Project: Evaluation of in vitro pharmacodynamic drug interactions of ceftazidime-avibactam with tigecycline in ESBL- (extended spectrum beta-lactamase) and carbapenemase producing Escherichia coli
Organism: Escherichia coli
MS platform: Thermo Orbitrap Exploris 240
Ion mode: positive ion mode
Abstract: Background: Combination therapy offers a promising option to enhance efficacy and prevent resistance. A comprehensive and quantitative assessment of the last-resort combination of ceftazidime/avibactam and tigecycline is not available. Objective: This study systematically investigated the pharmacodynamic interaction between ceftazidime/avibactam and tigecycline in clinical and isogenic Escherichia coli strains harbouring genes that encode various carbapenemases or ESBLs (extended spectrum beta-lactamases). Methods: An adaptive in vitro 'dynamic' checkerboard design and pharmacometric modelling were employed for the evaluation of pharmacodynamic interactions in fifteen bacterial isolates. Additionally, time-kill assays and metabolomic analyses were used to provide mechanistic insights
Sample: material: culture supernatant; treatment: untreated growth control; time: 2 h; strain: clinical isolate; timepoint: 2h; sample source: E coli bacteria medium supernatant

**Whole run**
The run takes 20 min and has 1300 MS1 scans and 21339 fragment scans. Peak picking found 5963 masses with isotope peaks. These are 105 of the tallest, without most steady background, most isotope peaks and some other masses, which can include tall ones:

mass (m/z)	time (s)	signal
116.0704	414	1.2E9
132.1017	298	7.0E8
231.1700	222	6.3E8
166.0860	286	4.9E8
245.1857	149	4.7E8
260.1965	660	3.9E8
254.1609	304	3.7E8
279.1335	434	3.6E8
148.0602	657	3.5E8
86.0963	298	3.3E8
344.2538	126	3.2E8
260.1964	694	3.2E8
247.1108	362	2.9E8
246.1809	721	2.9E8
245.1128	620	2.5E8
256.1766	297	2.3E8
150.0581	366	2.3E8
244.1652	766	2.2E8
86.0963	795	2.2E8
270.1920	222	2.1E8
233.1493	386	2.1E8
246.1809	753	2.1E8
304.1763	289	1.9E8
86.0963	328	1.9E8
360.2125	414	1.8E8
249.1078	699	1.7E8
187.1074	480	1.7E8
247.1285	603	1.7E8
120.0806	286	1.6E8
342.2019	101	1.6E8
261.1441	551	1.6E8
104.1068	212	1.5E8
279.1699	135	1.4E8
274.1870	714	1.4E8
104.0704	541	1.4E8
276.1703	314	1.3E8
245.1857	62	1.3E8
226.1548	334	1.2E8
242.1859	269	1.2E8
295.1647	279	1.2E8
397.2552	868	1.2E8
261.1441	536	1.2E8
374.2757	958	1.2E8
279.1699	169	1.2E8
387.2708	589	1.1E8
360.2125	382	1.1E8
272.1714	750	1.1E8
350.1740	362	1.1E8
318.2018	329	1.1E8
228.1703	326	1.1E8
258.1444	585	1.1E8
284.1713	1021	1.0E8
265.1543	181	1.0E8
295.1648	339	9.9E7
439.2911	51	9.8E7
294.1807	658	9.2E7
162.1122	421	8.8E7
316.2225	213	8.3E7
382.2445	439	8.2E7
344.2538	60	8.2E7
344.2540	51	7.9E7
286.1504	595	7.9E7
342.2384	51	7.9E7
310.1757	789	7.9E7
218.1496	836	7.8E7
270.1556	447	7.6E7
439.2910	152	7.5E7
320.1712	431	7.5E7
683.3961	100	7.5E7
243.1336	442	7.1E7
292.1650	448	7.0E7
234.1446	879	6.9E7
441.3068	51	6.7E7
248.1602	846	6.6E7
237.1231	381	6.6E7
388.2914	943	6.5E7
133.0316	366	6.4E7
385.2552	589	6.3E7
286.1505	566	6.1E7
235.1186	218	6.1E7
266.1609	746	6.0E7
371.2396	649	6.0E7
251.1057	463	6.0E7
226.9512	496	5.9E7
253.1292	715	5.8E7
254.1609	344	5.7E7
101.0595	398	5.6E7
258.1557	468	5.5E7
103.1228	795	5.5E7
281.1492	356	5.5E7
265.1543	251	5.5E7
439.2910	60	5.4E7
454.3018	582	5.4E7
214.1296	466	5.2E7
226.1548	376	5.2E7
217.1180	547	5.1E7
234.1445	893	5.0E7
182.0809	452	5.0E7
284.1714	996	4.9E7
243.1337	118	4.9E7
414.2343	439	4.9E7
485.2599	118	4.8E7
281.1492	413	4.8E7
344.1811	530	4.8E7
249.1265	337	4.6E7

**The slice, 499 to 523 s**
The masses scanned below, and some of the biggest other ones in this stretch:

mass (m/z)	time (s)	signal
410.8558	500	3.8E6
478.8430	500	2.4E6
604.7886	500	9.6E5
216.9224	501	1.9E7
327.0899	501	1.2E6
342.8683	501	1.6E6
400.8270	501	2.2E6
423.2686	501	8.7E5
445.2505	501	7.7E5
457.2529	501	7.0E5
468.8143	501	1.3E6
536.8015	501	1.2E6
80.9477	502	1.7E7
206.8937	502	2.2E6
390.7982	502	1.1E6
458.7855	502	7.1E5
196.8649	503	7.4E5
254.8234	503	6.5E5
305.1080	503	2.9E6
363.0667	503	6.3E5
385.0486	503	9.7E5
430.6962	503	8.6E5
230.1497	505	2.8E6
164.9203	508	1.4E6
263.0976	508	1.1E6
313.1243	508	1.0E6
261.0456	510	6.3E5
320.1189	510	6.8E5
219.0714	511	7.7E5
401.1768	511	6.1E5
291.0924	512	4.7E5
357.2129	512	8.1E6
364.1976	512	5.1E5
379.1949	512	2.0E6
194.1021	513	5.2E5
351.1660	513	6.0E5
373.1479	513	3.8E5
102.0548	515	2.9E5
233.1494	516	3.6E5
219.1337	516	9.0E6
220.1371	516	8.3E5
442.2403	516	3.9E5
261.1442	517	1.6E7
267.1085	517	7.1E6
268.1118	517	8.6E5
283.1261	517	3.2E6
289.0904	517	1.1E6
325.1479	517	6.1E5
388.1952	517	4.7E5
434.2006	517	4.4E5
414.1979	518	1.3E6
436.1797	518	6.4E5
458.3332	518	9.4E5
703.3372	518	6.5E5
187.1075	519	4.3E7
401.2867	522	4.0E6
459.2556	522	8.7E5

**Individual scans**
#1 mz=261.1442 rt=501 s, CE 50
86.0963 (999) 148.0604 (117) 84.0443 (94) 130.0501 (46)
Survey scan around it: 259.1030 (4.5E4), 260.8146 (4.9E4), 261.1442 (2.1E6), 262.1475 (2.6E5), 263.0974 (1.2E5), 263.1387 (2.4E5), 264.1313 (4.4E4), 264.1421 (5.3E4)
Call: [M+H]+ of C11H20N2O5; probably Leu-Glu, CC(C)CC(N)C(=O)NC(CCC(=O)O)C(=O)O or a near isomer. (p = 0.88). Class: Carboxylic acids and derivatives.
Fragment ions: 84.0443 = C4H6NO+ | 86.0963 = C5H12N+ | 130.0501 = C5H8NO3+ | 148.0604 = C5H10NO4+

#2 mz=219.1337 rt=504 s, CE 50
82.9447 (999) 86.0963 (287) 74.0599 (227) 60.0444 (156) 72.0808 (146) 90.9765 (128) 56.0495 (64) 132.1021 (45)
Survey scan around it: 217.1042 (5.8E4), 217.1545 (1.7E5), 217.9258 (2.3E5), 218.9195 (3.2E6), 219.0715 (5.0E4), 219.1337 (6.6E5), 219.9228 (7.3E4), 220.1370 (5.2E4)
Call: C9H19N2O4+; most likely C9H18N2O4 as [M+H]+. No structure assigned. Some main peaks are unassigned, so the spectrum may be mixed. The spectrum may be mixed.

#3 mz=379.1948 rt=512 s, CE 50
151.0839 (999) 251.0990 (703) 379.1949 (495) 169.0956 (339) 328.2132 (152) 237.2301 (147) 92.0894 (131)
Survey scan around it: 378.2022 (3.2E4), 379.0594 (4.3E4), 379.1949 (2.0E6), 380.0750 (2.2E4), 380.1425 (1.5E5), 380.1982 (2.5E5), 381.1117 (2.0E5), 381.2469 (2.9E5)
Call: Ion formula probably C16H28N4NaO5+. (p = 0.54).
Ranked candidates for C16H28N4O5 [M+Na]+: PyroGlu-Val-Lys, CC(C)C(NC(=O)C1CCC(=O)N1)C(=O)NC(CCCCN)C(=O)O: 0.21 | not listed: 0.79
Fragment ions: 151.0839 = C6H12N2NaO+ | 169.0956 = C6H14N2NaO2+ | 379.1949 = precursor

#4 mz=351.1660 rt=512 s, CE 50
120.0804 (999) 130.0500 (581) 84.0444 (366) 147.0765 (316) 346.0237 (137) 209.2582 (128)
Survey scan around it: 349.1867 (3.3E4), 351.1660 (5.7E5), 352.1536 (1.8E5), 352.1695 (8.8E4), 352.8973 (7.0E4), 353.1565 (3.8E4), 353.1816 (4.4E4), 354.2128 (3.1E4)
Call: [M+H]+ of C16H22N4O5; probably Gly-Phe-Gln, NCC(=O)NC(Cc1ccccc1)C(=O)NC(CCC(N)=O)C(=O)O or a near isomer. (p = 0.72). Class: Carboxylic acids and derivatives.
Fragment ions: 84.0444 = C4H6NO+ | 120.0804 = C8H10N+ | 130.0500 = C5H8NO3+ | 147.0765 = C5H11N2O3+

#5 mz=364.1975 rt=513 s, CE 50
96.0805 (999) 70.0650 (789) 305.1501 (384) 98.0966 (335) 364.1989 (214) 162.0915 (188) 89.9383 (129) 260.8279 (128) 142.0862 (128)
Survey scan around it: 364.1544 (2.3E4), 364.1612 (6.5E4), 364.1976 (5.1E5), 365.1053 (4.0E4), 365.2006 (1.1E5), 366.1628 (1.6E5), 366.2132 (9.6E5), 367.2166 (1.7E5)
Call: C17H26N5O4+; most likely C17H25N5O4 as [M+H]+. No structure assigned. (p = 0.83).
Fragment ions: 70.0650 = C4H8N+ | 96.0805 = C6H10N+ | 98.0966 = C6H12N+ | 142.0862 = C7H12NO2+ | 162.0915 = C10H12NO+ | 305.1501 = C16H21N2O4+ (CH5N3 lost) | 364.1989 = precursor

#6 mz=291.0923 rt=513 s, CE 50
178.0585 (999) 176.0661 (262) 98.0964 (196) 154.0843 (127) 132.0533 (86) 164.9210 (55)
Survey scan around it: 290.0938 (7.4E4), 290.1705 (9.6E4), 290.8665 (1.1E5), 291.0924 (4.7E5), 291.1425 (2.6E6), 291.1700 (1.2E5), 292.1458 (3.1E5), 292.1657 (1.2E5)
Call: Small ions: 98.0964 C6H12N+. Formula candidates: C9H15N4O7+, score 0.09. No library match. The spectrum may be mixed.

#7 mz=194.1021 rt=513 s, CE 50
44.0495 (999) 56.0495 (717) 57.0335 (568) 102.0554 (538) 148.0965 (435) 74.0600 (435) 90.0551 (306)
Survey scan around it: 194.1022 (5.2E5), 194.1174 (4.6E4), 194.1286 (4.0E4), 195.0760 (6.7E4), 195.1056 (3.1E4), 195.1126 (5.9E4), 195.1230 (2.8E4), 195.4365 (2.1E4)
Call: C7H16NO5+; most likely C7H15NO5 as [M+H]+. No structure assigned. (p = 0.95). Class: Carboxylic acids and derivatives.
Ranked candidates for C7H15NO5 [M+H]+: CC(NCC(O)C(O)CO)C(=O)O: 0.32 | CC(NC(CO)(CO)CO)C(=O)O: 0.16 | CC(O)C(=O)NC(CO)(CO)CO: 0.04 | not listed: 0.48
Fragment ions: 44.0495 = C2H6N+ | 56.0495 = C3H6N+ | 57.0335 = C3H5O+ | 74.0600 = C3H8NO+ | 90.0551 = C3H8NO2+ | 102.0554 = C4H8NO2+ (C3H8O3 lost) | 148.0965 = C6H14NO3+ (CH2O2 lost)

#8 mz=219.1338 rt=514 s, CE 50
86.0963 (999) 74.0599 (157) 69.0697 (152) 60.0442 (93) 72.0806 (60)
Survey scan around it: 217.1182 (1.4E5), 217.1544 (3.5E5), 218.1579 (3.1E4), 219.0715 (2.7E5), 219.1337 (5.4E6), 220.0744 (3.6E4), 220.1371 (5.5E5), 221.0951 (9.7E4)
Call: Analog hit: gamma-Glutamyl-2-aminobutyric acid | CCC(NC(=O)CCC(N)C(=O)O)C(=O)O | [M+H]+ | delta -13.9793 | +H2 -O. Formula C9H18N2O4, [M+H]+. Suggests a carbonyl reduced to CH2. The link is tentative.
Fragment ions: 60.0442 = C2H6NO+ | 69.0697 = C5H9+ | 72.0806 = C4H10N+ | 74.0599 = C3H8NO+ | 86.0963 = C5H12N+

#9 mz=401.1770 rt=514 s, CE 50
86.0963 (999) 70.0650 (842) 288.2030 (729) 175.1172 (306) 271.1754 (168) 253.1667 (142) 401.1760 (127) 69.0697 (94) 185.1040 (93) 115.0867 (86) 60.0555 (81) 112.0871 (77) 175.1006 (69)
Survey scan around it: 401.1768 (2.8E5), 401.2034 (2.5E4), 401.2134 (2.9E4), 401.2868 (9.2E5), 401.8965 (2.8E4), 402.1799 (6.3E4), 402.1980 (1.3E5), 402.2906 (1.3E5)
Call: Appears at about the same time as scan 3, and the two masses fit one molecule, C16H28N4O5, as [M+Na]+ there and [M+2Na-H]+ here. Going by this scan only: Small ions: 115.0867 C5H11N2O+, 112.0871 C5H10N3+, 86.0963 C5H12N+, 70.0650 C4H8N+, 69.0697 C5H9+. Possible markers: 86.0963 (leucine or isoleucine immonium), 70.0650 (proline immonium). No formula scored well. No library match. The spectrum may be mixed.

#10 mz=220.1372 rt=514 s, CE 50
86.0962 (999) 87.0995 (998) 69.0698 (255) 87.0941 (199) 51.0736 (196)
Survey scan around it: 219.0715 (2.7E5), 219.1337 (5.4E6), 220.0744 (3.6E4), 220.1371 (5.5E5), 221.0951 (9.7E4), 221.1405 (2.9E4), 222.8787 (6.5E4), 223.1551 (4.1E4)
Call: The ion is C9H19N2O4+. The selected precursor is its M+1 isotope peak.

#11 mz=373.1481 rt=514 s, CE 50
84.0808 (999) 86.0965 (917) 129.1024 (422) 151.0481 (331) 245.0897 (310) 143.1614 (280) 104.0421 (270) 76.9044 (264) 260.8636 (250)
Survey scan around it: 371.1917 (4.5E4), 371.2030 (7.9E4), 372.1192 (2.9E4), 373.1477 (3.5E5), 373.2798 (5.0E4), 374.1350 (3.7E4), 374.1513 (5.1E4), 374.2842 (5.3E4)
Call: Appears at about the same time as scan 4, and together they fit one molecule, C16H22N4O5, as [M+H]+ there and [M+Na]+ here. [M+Na]+ of C16H22N4O5; probably Gly-Phe-Gln, NCC(=O)NC(Cc1ccccc1)C(=O)NC(CCC(N)=O)C(=O)O or a near isomer. (p = 0.71). Class: Carboxylic acids and derivatives. This ion alone may not settle the call.
Fragment ions: 84.0808 = C5H10N+ | 86.0965 = C5H12N+ | 129.1024 = C6H13N2O+ | 151.0481 = C5H8N2NaO2+ | 245.0897 = C11H14N2NaO3+

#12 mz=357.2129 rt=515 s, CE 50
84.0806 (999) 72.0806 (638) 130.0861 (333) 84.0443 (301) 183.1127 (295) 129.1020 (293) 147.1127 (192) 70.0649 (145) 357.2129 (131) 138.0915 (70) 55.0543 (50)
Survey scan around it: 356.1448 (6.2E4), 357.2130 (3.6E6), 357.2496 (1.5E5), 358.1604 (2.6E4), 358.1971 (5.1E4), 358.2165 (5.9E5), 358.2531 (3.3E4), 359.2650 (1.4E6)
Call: Appears at about the same time as scan 3, and the two masses fit one molecule, C16H28N4O5, as [M+Na]+ there and [M+H]+ here. So this ion is probably C16H29N4O5+.
Fragment ions: 70.0649 = C4H8N+ | 72.0806 = C4H10N+ | 84.0443 = C4H6NO+ | 84.0806 = C5H10N+ | 129.1020 = C6H13N2O+ | 130.0861 = C6H12NO2+ | 147.1127 = C6H15N2O2+ | 183.1127 = C9H15N2O2+ | 357.2129 = precursor

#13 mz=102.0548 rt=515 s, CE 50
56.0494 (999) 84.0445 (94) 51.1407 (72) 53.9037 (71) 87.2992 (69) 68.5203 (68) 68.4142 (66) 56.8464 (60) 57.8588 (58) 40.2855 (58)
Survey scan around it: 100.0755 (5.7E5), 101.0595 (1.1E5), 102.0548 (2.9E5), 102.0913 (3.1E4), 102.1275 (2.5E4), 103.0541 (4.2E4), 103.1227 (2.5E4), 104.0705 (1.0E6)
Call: The ion is C4H8NO2+. May be an in-source fragment. (p = 1.00).
Fragment ions: 56.0494 = C3H6N+ (CH2O2 lost) | 84.0445 = C4H6NO+ (H2O lost)

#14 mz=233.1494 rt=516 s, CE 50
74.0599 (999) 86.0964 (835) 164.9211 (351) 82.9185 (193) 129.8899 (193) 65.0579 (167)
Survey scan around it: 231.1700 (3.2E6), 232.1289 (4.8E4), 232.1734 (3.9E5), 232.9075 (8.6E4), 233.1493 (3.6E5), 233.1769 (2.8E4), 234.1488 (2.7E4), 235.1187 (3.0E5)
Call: The ion is C10H21N2O4+. (p = 0.91). Class: Carboxylic acids and derivatives.
Fragment ions: 74.0599 = C3H8NO+ | 86.0964 = C5H12N+

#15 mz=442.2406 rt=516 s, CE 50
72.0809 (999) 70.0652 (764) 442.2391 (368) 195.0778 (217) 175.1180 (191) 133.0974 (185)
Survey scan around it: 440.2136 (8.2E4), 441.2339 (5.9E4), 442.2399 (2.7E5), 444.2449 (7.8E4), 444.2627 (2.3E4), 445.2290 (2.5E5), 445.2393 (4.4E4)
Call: Small ions: 133.0974 C5H13N2O2+, 72.0809 C4H10N+, 70.0652 C4H8N+. Possible markers: 70.0652 (proline immonium). No formula scored well. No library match.

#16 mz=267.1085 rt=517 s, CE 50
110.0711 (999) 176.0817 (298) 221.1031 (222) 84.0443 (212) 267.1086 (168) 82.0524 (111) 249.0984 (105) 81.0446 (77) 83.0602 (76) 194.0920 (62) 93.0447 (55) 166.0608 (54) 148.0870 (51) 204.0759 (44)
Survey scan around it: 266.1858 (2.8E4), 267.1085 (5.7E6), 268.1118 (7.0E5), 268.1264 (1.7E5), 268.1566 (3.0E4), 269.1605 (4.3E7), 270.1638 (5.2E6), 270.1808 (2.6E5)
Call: [M+H]+ of C11H14N4O4; a weak lead is O=C1CCC(C(=O)NC(Cc2cnc[nH]2)C(=O)O)N1 or something close to it. (p = 0.52).
Ranked candidates for C11H14N4O4 [M+H]+: O=C1CCC(C(=O)NC(Cc2cnc[nH]2)C(=O)O)N1: 0.36 | not listed: 0.64
Fragment ions: 81.0446 = C4H5N2+ | 83.0602 = C4H7N2+ | 84.0443 = C4H6NO+ | 93.0447 = C5H5N2+ | 110.0711 = C5H8N3+ | 148.0870 = C8H10N3+ | 166.0608 = C7H8N3O2+ | 176.0817 = C9H10N3O+ (C2H5NO3 lost) | 194.0920 = C9H12N3O2+ (C2H3NO2 lost) | 204.0759 = C10H10N3O2+ (CH5NO2 lost) | 221.1031 = C10H13N4O2+ (CH2O2 lost) | 249.0984 = C11H13N4O3+ (H2O lost) | 267.1086 = precursor

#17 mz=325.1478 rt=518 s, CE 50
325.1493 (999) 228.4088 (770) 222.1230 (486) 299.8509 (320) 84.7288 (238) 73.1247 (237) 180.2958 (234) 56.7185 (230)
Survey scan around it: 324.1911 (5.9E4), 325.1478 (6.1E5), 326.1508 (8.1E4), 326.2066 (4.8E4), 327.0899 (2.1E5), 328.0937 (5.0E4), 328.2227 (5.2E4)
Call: Ion formula probably C12H22N4NaO5+. A better scan would help confirm this. Some main peaks are unassigned, so the spectrum may be mixed.

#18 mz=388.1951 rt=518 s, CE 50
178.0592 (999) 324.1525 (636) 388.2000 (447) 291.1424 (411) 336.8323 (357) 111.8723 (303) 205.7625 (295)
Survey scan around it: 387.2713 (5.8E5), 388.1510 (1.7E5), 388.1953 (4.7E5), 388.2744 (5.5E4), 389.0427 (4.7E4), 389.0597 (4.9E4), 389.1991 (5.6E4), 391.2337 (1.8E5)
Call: The ion is C17H27N5NaO4+. A better scan would help confirm this.

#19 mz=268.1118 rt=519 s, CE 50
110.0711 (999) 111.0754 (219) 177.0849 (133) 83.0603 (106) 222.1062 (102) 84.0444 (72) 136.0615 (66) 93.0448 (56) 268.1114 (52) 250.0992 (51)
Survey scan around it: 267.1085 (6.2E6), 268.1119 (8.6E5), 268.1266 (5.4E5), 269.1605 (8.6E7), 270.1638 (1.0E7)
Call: [M+H]+ of C11H14N4O4; a weak lead is O=C1CCC(C(=O)NC(Cc2cnc[nH]2)C(=O)O)N1 or something close to it. The selected precursor is its M+1 isotope peak. (p = 0.57)

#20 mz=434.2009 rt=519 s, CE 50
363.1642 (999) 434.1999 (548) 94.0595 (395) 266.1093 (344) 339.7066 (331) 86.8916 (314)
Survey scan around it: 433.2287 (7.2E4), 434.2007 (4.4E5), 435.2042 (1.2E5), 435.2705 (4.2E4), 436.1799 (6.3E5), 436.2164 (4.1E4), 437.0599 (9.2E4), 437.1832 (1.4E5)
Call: Ion formula probably C18H29N5NaO6+. This ion alone may not settle the call. (p = 0.69).
Fragment ions: 266.1093 = C7H16N5O6+ | 363.1642 = C15H24N4NaO5+ (C3H5NO lost) | 434.1999 = precursor

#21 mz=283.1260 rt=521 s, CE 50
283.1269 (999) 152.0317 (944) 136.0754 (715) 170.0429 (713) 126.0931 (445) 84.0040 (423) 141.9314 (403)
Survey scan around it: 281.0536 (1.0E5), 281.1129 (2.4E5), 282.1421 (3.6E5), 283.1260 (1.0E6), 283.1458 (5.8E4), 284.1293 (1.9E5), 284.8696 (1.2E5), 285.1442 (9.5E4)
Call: This mass peaks at the same time as that of scan 1, and the two masses fit one molecule, C11H20N2O5, as [M+H]+ there and [M+Na]+ here. The ion is then C11H20N2NaO5+.
Ranked candidates for C11H20N2O5 [M+Na]+: Leu-Glu, CC(C)CC(N)C(=O)NC(CCC(=O)O)C(=O)O: 0.05 | Isoleucylglutamate, CCC(C)C(N)C(=O)NC(CCC(=O)O)C(=O)O: 0.05 | not listed: 0.90
Fragment ions: 136.0754 = C8H10NO+ | 152.0317 = C5H7NNaO3+ | 170.0429 = C5H9NNaO4+ | 283.1269 = precursor

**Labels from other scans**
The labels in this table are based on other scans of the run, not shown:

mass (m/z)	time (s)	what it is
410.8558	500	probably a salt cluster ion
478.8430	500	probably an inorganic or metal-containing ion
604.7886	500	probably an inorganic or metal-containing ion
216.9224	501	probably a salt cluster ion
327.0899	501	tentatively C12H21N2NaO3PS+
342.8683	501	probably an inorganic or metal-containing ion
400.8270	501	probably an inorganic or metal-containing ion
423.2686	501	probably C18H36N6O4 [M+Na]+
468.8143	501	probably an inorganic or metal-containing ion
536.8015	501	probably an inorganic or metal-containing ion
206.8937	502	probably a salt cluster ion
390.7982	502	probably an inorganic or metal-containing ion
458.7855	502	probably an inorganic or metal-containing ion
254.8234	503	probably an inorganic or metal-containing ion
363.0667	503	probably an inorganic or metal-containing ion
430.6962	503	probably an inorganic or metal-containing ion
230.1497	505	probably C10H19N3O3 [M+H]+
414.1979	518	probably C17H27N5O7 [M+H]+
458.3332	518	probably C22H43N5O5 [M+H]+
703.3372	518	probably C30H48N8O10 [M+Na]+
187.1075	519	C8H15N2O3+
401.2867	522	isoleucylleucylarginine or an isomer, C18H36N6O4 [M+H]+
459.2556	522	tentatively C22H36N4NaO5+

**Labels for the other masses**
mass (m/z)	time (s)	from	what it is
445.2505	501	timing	probably [M+2Na-H]+ of the molecule that gives 423.2686 (C18H36N6O4)
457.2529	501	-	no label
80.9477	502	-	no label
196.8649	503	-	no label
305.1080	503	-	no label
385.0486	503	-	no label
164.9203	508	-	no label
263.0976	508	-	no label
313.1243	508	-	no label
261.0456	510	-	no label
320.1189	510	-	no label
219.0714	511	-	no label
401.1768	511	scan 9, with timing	probably [M+2Na-H]+ of the molecule that gives 357.2129 (C16H28N4O5)
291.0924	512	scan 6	no label
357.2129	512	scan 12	probably C16H28N4O5 [M+H]+
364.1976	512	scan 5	probably C17H25N5O4 [M+H]+
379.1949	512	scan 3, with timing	probably [M+Na]+ of the molecule that gives 357.2129 (C16H28N4O5)
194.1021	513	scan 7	probably C7H15NO5 [M+H]+
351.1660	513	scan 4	likely Gly-Phe-Gln or an isomer, C16H22N4O5 [M+H]+
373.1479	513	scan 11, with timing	probably [M+Na]+ of the molecule that gives 351.1660 (likely Gly-Phe-Gln or an isomer)
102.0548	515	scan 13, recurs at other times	C4H8NO2+ (perhaps background, or a peak's tail)
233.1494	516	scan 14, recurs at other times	C10H21N2O4+ (perhaps background, or a peak's tail)
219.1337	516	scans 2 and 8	probably C9H18N2O4 [M+H]+ (the spectrum may be mixed)
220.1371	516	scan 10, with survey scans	probably an isotope peak of 219.1337
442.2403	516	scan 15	no label
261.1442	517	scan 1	likely Leu-Glu or an isomer, C11H20N2O5 [M+H]+
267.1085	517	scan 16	tentatively O=C1CCC(C(=O)NC(Cc2cnc[nH]2)C(=O)O)N1 or an isomer, C11H14N4O4 [M+H]+
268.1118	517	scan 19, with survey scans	probably an isotope peak of 267.1085
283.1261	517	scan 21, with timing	probably [M+Na]+ of the molecule that gives 261.1442 (likely Leu-Glu or an isomer)
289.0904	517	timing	probably [M+Na]+ of the molecule that gives 267.1085 (tentatively O=C1CCC(C(=O)NC(Cc2cnc[nH]2)C(=O)O)N1 or an isomer)
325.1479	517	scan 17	tentatively C12H22N4NaO5+ (the spectrum may be mixed)
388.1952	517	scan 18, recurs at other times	probably C17H27N5NaO4+ (perhaps background, or a peak's tail)
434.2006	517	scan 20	tentatively C18H29N5NaO6+
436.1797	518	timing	probably [M+Na]+ of the molecule that gives 414.1979 (C17H27N5O7)

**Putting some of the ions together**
- At 501 s, 2 masses probably come from one molecule, C18H36N6O4: 423.2686 [M+Na]+ and 445.2505 [M+2Na-H]+.
- At 512 s, 3 masses probably come from one molecule, C16H28N4O5: 357.2129 [M+H]+, 379.1949 [M+Na]+ and 401.1768 [M+2Na-H]+.
- At 513 s, 2 masses probably come from one molecule, likely Gly-Phe-Gln or an isomer (C16H22N4O5): 351.1660 [M+H]+ and 373.1479 [M+Na]+.
- At 517 s, 2 masses probably come from one molecule, likely Leu-Glu or an isomer (C11H20N2O5): 261.1442 [M+H]+ and 283.1261 [M+Na]+.
- At 517 s, 2 masses probably come from one molecule, tentatively O=C1CCC(C(=O)NC(Cc2cnc[nH]2)C(=O)O)N1 or an isomer (C11H14N4O4): 267.1085 [M+H]+ and 289.0904 [M+Na]+.
- At 518 s, 2 masses probably come from one molecule, C17H27N5O7: 414.1979 [M+H]+ and 436.1797 [M+Na]+.